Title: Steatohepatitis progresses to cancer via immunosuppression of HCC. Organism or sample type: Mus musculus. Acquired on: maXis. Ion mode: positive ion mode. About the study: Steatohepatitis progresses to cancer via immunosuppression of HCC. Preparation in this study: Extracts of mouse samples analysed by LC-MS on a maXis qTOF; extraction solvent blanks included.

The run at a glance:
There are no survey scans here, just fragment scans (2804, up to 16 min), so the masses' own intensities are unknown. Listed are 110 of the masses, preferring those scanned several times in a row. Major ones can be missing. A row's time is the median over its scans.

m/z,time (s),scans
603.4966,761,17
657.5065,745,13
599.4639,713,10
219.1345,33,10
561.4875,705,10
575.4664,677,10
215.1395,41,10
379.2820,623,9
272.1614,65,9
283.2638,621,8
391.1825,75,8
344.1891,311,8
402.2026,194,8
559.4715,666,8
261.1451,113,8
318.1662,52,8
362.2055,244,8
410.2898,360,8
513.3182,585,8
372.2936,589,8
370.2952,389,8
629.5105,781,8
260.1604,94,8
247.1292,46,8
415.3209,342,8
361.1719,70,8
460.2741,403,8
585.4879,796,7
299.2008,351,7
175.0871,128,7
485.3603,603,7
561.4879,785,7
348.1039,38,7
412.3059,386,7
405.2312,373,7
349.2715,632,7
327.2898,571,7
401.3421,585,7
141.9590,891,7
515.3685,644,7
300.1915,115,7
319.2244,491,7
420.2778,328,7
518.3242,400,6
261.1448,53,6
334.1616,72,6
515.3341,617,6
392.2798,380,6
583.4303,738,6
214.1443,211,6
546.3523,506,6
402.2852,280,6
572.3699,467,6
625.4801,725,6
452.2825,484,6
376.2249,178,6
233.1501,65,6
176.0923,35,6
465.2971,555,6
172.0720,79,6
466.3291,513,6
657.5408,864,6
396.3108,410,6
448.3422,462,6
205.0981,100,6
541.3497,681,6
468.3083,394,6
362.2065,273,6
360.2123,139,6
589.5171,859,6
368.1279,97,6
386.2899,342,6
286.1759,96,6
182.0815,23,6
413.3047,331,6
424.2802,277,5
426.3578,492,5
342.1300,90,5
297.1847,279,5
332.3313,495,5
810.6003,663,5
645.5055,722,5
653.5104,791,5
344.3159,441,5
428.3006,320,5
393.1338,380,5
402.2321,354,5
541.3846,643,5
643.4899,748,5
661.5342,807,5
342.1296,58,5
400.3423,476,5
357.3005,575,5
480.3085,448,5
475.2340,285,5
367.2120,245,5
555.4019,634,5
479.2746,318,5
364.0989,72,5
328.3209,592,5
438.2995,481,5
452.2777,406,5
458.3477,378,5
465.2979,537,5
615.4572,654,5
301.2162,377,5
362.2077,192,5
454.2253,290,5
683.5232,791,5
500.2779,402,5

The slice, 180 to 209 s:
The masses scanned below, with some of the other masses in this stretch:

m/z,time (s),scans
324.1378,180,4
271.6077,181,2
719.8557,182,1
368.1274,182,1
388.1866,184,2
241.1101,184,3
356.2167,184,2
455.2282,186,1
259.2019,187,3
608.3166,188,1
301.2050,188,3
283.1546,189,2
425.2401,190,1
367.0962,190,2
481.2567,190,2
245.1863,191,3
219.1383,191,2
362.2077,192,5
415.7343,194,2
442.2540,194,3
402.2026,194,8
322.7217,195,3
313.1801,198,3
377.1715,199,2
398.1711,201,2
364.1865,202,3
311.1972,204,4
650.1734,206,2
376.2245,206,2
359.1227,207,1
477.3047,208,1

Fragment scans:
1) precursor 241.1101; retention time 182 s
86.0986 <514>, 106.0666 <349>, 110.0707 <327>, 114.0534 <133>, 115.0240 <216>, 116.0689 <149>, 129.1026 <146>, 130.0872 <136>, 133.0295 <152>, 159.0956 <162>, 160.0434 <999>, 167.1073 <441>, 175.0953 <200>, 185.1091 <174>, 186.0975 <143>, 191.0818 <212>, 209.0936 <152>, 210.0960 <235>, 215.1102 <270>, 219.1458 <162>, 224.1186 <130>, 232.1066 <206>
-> Small ions: 129.1026 C6H13N2O+, 110.0707 C5H8N3+. Possible markers: 110.0707 (histidine immonium).

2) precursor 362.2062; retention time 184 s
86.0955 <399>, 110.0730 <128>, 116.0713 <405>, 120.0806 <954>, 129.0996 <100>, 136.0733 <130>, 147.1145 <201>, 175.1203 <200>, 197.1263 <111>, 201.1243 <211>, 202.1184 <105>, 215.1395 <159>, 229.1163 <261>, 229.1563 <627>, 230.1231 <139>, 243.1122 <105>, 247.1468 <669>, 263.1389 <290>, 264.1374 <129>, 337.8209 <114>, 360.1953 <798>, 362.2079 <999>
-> Tentative composition C19H28N3O4+. This scan alone may not settle the call.

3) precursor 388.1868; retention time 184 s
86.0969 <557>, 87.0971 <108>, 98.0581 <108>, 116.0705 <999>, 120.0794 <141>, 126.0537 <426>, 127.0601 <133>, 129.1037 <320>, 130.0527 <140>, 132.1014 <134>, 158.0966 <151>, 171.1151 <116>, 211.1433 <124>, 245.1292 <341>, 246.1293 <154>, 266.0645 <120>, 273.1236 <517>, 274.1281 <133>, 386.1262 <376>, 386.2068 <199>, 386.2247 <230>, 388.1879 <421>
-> Ion C20H26N3O5+, likely [M+H]+ of C20H25N3O5; structure open.

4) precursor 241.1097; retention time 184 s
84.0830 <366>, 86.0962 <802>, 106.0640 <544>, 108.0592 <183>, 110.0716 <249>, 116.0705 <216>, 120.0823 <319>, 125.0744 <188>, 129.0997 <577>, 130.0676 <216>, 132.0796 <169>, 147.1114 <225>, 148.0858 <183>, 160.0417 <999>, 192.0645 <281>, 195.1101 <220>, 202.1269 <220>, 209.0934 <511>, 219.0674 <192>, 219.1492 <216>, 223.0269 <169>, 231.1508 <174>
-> Small ions: 86.0962 C5H12N+. Possible markers: 86.0962 (leucine or isoleucine immonium).

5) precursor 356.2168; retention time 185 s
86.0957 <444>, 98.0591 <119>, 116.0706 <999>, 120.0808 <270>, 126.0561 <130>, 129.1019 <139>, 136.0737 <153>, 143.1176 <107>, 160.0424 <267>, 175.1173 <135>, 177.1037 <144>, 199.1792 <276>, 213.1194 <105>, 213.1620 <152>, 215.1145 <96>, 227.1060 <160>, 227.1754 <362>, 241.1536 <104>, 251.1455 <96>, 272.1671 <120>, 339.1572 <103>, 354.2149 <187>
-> Tentative composition C17H30N3O5+. This scan alone may not settle the call. Confidence 0.80.
Peak formulas, by exact mass:
  86.0957 C5H12N+
  116.0706 C5H10NO2+
  120.0808 C8H10N+
  129.1019 C6H13N2O+
  143.1176 C7H15N2O+
  227.1060 C15H15O2+
  227.1754 C12H23N2O2+ (loss of C5H7NO3)

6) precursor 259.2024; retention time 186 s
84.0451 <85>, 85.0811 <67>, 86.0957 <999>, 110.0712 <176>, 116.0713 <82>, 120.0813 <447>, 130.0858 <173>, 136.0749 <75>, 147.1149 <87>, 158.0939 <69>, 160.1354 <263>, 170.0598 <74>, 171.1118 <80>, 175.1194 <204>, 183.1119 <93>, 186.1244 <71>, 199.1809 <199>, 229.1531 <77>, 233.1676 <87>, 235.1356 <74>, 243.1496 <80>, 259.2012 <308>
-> Ion C13H27N2O3+, likely [M+H]+ of C13H26N2O3; structure open. This scan alone may not settle the call. Confidence 0.78.
Peak formulas, by exact mass:
  84.0451 C4H6NO+ (loss of C9H21NO2)
  86.0957 C5H12N+ (loss of C8H15NO3)
  116.0713 C5H10NO2+ (loss of C8H17NO)
  120.0813 C8H10N+
  130.0858 C6H12NO2+ (loss of C7H15NO)
  136.0749 C8H10NO+
  199.1809 C11H23N2O+ (loss of C2H4O2)
  259.2012 C13H27N2O3+ (precursor)

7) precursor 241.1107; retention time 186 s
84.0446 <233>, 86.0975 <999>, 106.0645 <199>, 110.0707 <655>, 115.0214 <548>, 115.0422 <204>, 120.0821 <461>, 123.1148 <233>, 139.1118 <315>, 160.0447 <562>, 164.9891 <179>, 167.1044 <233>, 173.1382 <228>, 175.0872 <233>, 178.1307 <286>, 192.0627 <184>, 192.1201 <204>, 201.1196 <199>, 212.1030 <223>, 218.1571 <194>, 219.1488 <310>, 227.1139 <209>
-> Small ions: 139.1118 C9H15O+, 110.0707 C5H8N3+, 106.0645 C7H8N+, 84.0446 C4H6NO+. Possible markers: 110.0707 (histidine immonium), 84.0446 (glutamate or glutamine fragment).

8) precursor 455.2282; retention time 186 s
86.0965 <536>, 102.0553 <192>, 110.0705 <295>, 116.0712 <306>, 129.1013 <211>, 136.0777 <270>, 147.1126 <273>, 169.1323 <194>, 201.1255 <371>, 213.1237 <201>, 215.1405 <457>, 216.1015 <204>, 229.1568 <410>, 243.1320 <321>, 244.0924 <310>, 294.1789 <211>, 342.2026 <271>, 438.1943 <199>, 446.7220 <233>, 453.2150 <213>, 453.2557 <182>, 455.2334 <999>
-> Small ions: 147.1126 C6H15N2O2+, 116.0712 C5H10NO2+, 102.0553 C4H8NO2+, 86.0965 C5H12N+. Possible markers: 86.0965 (leucine or isoleucine immonium).

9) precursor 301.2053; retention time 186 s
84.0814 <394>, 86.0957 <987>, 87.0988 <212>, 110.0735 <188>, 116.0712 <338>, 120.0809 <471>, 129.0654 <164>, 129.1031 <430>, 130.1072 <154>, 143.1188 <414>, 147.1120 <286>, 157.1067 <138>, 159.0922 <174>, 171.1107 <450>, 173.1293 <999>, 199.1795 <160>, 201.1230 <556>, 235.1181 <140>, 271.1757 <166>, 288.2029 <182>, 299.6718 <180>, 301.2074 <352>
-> Small ions: 86.0957 C5H12N+, 84.0814 C5H10N+. Possible markers: 86.0957 (leucine or isoleucine immonium), 84.0814 (lysine or pipecolate immonium).

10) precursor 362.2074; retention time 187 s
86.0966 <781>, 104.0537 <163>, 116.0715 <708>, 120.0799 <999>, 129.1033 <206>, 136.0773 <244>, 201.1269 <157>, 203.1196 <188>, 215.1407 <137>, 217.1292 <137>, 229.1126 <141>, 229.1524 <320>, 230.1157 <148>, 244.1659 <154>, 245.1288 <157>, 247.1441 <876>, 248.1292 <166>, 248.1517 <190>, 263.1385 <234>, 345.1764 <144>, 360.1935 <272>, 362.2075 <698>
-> Tentative composition C19H28N3O4+. Confidence 0.84.
Peak formulas, by exact mass:
  86.0966 C5H12N+
  116.0715 C5H10NO2+
  120.0799 C8H10N+
  201.1269 C14H17O+ (loss of C5H11N3O3)
  244.1659 C11H22N3O3+ (loss of C8H6O)
  245.1288 C14H17N2O2+ (loss of C5H11NO2)
  247.1441 C14H19N2O2+ (loss of C5H9NO2)
  248.1292 C14H18NO3+ (loss of C5H10N2O)
  248.1517 C14H20N2O2+•
  263.1385 C14H19N2O3+ (loss of C5H9NO)
  362.2075 C19H28N3O4+ (precursor)

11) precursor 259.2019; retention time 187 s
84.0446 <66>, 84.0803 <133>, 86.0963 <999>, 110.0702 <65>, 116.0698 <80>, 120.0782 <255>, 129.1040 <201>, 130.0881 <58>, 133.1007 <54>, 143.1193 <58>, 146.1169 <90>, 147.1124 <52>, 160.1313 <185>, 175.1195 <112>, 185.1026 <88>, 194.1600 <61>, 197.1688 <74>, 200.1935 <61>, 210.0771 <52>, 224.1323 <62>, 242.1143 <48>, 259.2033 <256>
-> Ion C13H27N2O3+, likely [M+H]+ of C13H26N2O3; structure open. This scan alone may not settle the call. Confidence 0.79.
Peak formulas, by exact mass:
  84.0446 C4H6NO+ (loss of C9H21NO2)
  84.0803 C5H10N+ (loss of C8H17NO3)
  86.0963 C5H12N+ (loss of C8H15NO3)
  116.0698 C5H10NO2+ (loss of C8H17NO)
  133.1007 C10H13+
  146.1169 C7H16NO2+ (loss of C6H11NO)
  147.1124 C6H15N2O2+ (loss of C7H12O)
  259.2033 C13H27N2O3+ (precursor)

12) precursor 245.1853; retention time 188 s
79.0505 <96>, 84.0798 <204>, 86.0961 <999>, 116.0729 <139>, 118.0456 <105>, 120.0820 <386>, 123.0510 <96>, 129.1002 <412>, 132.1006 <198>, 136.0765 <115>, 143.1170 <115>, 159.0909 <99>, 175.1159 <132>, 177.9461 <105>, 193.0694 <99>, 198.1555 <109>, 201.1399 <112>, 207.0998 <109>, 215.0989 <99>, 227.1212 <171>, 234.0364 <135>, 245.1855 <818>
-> Ion C12H25N2O3+, likely [M+H]+ of C12H24N2O3; structure open.

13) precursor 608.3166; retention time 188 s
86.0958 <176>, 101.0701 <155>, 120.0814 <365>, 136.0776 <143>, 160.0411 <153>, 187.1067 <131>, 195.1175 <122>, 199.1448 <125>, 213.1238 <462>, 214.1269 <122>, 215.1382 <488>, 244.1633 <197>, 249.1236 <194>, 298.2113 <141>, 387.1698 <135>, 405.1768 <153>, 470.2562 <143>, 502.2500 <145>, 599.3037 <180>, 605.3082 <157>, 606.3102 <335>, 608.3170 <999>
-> Small ions: 120.0814 C8H10N+, 86.0958 C5H12N+. Possible markers: 120.0814 (phenylalanine immonium), 86.0958 (leucine or isoleucine immonium).

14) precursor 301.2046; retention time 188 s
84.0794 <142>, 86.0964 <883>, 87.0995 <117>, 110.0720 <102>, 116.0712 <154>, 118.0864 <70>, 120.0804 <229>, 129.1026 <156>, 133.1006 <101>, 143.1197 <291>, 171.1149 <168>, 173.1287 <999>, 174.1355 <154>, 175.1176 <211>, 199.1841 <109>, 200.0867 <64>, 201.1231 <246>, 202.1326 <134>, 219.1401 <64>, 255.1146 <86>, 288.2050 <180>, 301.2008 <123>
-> Small ions: 129.1026 C6H13N2O+, 86.0964 C5H12N+. Possible markers: 86.0964 (leucine or isoleucine immonium).

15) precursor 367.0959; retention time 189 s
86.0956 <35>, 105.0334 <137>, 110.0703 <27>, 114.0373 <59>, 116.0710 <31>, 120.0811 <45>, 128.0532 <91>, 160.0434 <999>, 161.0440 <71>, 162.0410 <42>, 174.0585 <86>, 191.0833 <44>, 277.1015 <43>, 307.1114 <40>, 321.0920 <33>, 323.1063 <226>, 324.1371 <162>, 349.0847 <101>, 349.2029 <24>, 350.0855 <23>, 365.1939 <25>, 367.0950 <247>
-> Ion C16H19N2O6S+, likely [M+H]+ of C16H18N2O6S; structure open. Confidence 0.95.
Peak formulas, by exact mass:
  105.0334 C7H5O+
  114.0373 C5H8NS+
  120.0811 C8H10N+
  128.0532 C6H10NS+
  160.0434 C6H10NO2S+
  174.0585 C7H12NO2S+ (loss of C9H7NO4)
  277.1015 C14H17N2O2S+ (loss of C2H2O4)
  323.1063 C15H19N2O4S+ (loss of CO2)
  349.0847 C16H17N2O5S+ (loss of H2O)
  367.0950 C16H19N2O6S+ (precursor)
Possible structures for C16H18N2O6S [M+H]+ (probability):
  CC1(C)SC(C(NC(=O)C(=O)c2ccccc2)C(=O)O)NC1C(=O)O (in silico) (0.15)
  CC1(C)SC(C(=O)C(NC(=O)c2ccccc2)C(=O)O)NC1C(=O)O (in silico) (0.06)
  not listed (0.79)

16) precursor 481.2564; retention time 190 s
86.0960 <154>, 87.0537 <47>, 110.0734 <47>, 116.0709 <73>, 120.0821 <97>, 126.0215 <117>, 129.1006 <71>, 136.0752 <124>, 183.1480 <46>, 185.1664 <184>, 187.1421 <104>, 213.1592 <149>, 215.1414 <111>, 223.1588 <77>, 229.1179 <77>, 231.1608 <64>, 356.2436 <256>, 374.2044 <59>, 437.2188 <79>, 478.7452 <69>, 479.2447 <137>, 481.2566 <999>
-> Small ions: 116.0709 C5H10NO2+, 86.0960 C5H12N+. Possible markers: 86.0960 (leucine or isoleucine immonium).

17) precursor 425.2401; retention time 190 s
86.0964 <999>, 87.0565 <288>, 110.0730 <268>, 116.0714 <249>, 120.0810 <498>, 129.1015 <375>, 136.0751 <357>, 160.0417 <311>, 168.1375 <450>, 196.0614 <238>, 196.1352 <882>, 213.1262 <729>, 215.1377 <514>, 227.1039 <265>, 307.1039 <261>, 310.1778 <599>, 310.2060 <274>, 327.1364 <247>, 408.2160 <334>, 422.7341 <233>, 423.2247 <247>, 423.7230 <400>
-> Tentative composition C20H33N4O6+. This scan alone may not settle the call.

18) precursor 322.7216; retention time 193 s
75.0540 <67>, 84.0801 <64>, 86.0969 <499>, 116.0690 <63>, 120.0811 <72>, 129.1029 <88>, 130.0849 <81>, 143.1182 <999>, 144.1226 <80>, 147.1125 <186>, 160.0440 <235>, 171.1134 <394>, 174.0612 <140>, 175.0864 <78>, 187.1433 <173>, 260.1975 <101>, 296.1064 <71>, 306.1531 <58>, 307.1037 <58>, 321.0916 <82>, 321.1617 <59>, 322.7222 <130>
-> Small ions: 120.0811 C8H10N+, 86.0969 C5H12N+, 84.0801 C5H10N+. Possible markers: 86.0969 (leucine or isoleucine immonium).

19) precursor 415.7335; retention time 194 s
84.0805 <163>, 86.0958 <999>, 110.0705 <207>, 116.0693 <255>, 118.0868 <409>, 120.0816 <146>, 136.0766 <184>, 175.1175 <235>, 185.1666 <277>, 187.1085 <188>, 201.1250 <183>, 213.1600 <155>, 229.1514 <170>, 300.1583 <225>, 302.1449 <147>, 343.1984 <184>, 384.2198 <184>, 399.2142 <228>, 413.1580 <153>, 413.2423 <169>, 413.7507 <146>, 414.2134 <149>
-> Small ions: 120.0816 C8H10N+, 118.0868 C5H12NO2+, 86.0958 C5H12N+, 84.0805 C5H10N+. Possible markers: 86.0958 (leucine or isoleucine immonium), 84.0805 (lysine or pipecolate immonium).

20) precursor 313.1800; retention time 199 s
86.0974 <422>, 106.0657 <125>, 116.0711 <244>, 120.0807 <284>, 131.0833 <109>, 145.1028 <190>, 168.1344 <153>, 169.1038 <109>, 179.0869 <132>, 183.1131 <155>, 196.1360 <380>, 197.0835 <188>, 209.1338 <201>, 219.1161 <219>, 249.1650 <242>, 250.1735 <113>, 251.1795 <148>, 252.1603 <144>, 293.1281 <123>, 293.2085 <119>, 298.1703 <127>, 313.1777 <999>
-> Neutral losses: CH2O2 + H2O to 249.1650. Small ions: 120.0807 C8H10N+, 106.0657 C7H8N+. Possible markers: 120.0807 (phenylalanine immonium).

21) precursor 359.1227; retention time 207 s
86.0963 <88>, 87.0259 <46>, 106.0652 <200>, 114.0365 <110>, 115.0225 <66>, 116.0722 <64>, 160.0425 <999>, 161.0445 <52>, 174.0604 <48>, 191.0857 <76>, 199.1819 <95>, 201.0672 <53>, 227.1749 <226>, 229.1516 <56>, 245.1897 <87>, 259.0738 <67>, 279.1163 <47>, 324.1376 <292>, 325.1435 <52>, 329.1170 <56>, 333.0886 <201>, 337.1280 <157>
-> Small ions: 106.0652 C7H8N+, 86.0963 C5H12N+.

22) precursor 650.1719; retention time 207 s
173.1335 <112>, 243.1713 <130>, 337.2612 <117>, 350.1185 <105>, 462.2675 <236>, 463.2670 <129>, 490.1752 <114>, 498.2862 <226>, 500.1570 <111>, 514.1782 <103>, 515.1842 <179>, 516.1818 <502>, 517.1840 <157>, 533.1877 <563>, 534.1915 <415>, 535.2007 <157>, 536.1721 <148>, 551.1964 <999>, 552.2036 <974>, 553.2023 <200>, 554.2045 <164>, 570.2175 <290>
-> Neutral losses: SO3 to 570.2175.

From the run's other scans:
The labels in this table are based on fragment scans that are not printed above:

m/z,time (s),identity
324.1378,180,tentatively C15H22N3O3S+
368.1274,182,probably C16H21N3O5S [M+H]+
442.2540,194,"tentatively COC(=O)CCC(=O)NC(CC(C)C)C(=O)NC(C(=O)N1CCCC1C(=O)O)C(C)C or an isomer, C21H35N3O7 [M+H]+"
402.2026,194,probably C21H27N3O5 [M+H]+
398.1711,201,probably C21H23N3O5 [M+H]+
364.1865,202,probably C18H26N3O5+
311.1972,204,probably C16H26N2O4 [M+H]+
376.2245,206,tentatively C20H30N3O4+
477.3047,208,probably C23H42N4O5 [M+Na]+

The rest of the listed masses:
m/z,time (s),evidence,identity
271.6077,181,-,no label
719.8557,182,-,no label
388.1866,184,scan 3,probably C20H25N3O5 [M+H]+
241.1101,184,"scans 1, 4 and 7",no label
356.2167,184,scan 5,tentatively C17H30N3O5+
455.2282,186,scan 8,no label
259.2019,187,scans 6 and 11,probably C13H26N2O3 [M+H]+
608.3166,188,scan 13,no label
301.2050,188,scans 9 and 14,no label
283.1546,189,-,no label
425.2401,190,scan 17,tentatively C20H33N4O6+
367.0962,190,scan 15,probably C16H18N2O6S [M+H]+
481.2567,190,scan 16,no label
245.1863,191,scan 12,probably C12H24N2O3 [M+H]+
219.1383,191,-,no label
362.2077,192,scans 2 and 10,tentatively C19H28N3O4+
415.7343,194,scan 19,no label
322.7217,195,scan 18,no label
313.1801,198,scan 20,no label
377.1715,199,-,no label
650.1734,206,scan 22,no label
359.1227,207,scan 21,no label